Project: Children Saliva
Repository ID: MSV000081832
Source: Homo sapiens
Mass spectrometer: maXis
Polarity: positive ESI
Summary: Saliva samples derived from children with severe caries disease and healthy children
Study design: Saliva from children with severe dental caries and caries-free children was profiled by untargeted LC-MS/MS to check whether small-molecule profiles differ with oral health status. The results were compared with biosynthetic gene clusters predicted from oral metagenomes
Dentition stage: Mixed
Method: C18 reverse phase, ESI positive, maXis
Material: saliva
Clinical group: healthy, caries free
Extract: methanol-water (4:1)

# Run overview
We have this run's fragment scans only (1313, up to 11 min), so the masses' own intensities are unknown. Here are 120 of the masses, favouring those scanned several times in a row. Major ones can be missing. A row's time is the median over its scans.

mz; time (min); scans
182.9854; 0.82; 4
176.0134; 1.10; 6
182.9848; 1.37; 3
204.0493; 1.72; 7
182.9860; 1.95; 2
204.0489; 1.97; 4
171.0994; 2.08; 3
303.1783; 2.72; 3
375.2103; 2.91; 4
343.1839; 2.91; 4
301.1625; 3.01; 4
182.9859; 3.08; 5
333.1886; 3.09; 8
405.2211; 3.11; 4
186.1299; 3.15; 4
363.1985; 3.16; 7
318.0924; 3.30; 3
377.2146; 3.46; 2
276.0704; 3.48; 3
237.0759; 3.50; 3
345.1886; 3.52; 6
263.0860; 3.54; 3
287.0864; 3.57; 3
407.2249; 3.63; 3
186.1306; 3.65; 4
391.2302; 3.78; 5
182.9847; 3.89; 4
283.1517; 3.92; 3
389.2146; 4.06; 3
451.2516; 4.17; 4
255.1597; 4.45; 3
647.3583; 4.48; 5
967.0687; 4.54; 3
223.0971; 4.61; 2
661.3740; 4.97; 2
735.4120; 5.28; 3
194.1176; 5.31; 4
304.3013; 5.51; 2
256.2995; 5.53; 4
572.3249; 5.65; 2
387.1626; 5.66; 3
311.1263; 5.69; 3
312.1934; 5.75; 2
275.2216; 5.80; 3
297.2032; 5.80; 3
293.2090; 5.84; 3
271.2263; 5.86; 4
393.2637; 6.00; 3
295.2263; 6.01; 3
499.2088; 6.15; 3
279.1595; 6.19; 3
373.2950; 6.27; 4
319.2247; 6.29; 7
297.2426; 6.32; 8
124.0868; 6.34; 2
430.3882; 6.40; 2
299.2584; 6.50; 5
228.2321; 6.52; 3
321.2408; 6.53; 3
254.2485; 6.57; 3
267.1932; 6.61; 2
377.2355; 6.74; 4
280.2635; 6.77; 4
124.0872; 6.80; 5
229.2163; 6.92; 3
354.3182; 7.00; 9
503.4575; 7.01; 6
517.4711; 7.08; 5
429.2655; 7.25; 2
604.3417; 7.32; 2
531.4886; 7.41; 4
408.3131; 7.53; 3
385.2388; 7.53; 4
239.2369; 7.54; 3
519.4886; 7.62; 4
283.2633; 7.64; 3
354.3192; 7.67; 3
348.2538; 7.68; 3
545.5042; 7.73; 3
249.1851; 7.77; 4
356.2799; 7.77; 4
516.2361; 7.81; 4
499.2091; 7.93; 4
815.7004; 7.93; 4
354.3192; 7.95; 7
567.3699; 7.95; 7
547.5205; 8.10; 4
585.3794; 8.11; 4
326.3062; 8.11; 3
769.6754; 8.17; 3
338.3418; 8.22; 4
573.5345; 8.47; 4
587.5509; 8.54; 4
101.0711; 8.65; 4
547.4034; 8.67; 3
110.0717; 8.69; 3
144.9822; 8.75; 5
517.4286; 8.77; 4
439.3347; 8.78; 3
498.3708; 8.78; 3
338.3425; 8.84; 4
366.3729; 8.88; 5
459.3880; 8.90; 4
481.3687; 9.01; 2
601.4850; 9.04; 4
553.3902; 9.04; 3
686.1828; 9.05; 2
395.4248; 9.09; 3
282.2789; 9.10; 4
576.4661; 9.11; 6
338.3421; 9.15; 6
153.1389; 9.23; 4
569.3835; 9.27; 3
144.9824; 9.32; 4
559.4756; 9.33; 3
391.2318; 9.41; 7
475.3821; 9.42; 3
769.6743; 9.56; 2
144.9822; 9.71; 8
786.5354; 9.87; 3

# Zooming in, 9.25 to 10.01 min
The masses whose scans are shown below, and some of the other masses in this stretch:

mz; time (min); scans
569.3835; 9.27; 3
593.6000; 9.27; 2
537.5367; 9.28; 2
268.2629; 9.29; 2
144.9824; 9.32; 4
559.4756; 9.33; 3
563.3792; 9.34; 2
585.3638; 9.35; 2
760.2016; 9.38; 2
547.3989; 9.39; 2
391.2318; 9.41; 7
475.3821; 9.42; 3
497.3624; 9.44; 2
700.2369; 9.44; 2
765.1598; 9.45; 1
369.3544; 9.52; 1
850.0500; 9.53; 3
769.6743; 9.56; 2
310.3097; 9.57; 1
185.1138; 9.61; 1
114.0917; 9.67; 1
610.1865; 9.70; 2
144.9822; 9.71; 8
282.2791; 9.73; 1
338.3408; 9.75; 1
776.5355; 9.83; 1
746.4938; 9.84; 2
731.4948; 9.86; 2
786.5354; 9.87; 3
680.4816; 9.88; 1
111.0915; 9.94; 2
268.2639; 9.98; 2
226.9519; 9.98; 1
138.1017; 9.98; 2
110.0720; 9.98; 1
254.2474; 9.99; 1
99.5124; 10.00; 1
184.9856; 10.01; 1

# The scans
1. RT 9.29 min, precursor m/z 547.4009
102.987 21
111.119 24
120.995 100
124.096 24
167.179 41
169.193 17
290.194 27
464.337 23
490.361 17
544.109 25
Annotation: Best ion formula, uncertain: C30H59O6S+. A better scan would help confirm this.

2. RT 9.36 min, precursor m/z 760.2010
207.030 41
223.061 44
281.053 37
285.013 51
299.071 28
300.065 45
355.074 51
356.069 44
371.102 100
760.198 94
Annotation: Reads as siloxane background ion. A better scan would help confirm this. (p = 0.93)

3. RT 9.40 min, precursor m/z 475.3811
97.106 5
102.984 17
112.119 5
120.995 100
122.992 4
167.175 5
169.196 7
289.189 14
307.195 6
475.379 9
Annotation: Low-mass fragments fit 169.196 C12H25+. Ranked ion formulas (unconfirmed): C27H55O4S+, score 0.12.

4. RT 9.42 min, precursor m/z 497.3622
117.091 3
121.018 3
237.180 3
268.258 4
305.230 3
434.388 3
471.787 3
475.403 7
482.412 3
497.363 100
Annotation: Composition C27H54NaO4S+; not identified further. This ion alone may not settle the call.

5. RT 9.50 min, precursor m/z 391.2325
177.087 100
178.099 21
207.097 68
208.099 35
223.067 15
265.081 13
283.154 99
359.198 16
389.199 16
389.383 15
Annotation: Hexa(methoxymethyl)melamine, COCN(COC)c1nc(N(COC)COC)nc(N(COC)COC)n1 or a close isomer (C15H30N6O6, [M+H]+). (p = 0.91).
Assigned peaks: 207.097: C7H15N2O5+ | 223.067: C5H11N4O6+ | 283.154: C13H21N3O4+•
Possible structures for C15H30N6O6 [M+H]+ (probability): Hexa(methoxymethyl)melamine, COCN(COC)c1nc(N(COC)COC)nc(N(COC)COC)n1 46% | none of these 54%

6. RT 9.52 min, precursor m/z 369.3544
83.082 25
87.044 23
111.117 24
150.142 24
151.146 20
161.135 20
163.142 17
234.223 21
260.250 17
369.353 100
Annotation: Best ion formula, uncertain: C27H45+. A better scan would help confirm this.

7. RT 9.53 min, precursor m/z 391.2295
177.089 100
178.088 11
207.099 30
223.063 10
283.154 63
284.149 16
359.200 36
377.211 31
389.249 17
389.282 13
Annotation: Hexa(methoxymethyl)melamine, COCN(COC)c1nc(N(COC)COC)nc(N(COC)COC)n1 or a close isomer (C15H30N6O6, [M+H]+). (p = 0.91).
Assigned peaks: 177.089: C7H9N6+ | 207.099: C8H11N6O+ | 283.154: C13H21N3O4+•
Possible structures for C15H30N6O6 [M+H]+ (probability): Hexa(methoxymethyl)melamine, COCN(COC)c1nc(N(COC)COC)nc(N(COC)COC)n1 46% | none of these 54%

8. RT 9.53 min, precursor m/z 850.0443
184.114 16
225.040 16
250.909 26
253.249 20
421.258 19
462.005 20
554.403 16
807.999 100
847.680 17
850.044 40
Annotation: Neutral losses: C3H6 to 807.999.

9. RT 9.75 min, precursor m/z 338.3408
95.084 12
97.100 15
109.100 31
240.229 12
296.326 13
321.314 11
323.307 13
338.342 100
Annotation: Composition C22H44NO+; not identified further. A better scan would help confirm this. (p = 0.90).
Assigned peaks: 97.100: C7H13+ | 109.100: C8H13+ | 321.314: C22H41O+ | 338.342: C22H44NO+ precursor

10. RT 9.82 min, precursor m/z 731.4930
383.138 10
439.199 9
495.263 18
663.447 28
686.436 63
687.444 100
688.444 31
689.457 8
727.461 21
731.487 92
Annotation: Best ion formula, uncertain: C50H64N2NaO+. (p = 0.58).
Assigned peaks: 383.138: C27H20NaO+ | 495.263: C35H36NaO+ | 663.447: C48H57NO+• | 686.436: C48H57NNaO+ | 687.444: C48H58NNaO+• | 731.487: C50H64N2NaO+ precursor

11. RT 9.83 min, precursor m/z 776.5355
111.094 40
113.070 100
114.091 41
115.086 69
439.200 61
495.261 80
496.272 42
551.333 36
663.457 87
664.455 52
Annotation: Low-mass fragments fit 115.086 C5H11N2O+, 113.070 C5H9N2O+.

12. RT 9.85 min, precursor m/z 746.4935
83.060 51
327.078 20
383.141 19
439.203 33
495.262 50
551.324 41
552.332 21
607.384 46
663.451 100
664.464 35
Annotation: Low-mass fragments fit 83.060 C4H7N2+.

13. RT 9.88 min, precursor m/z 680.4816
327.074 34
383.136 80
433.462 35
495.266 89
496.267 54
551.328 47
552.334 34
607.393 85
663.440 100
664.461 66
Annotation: Best ion formula, uncertain: C42H67NO4P+. A better scan would help confirm this. (p = 0.84).
Assigned peaks: 495.266: C30H40O4P+ | 551.328: C34H48O4P+ | 552.334: C34H49O4P+• | 607.393: C38H56O4P+ | 664.461: C42H65O4P+•

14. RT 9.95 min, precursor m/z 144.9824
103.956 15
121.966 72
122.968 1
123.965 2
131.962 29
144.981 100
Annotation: Best ion formula, uncertain: C2H7ClO3P+. A better scan would help confirm this. Much of the strong signal is not assigned to this ion.

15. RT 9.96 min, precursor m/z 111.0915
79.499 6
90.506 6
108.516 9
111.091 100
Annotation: Best ion formula, uncertain: C6H11N2+. May be an in-source fragment.

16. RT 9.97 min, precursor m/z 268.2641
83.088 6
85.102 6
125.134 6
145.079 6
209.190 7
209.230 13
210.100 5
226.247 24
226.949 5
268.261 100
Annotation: Best ion formula, uncertain: C17H34NO+.

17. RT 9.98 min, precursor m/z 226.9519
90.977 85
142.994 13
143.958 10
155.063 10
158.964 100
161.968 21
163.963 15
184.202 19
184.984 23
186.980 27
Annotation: Reads as salt cluster ion. A better scan would help confirm this. (p = 0.95)

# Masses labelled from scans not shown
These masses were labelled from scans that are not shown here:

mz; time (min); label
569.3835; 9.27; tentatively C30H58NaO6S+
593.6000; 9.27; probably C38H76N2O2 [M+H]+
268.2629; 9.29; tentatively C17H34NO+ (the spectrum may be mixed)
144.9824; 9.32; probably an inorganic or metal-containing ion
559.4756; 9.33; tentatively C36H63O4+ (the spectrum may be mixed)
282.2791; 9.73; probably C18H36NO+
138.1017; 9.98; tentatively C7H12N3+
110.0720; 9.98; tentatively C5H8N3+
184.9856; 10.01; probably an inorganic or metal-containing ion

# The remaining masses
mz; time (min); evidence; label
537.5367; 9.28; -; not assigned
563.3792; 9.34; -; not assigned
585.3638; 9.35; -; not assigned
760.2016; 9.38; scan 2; probably a siloxane background ion
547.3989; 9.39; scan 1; tentatively C30H59O6S+
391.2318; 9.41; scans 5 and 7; Hexa(methoxymethyl)melamine or an isomer, C15H30N6O6 [M+H]+, usually a lab contaminant
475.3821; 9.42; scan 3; not assigned
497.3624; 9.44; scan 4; probably C27H54NaO4S+
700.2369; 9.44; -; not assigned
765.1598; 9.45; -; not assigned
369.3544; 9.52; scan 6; tentatively C27H45+
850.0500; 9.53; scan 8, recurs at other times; not assigned (perhaps background, or a peak's tail)
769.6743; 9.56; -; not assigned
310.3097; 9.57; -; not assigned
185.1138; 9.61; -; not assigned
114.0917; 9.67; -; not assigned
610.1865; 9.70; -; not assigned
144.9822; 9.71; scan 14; tentatively C2H7ClO3P+ (the spectrum may be mixed)
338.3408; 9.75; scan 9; probably C22H44NO+
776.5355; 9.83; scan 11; not assigned
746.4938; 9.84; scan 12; not assigned
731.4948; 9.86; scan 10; tentatively C50H64N2NaO+
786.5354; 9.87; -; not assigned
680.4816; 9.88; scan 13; tentatively C42H67NO4P+
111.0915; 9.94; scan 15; tentatively C6H11N2+
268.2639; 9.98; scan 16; tentatively C17H34NO+
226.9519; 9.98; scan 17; probably a salt cluster ion
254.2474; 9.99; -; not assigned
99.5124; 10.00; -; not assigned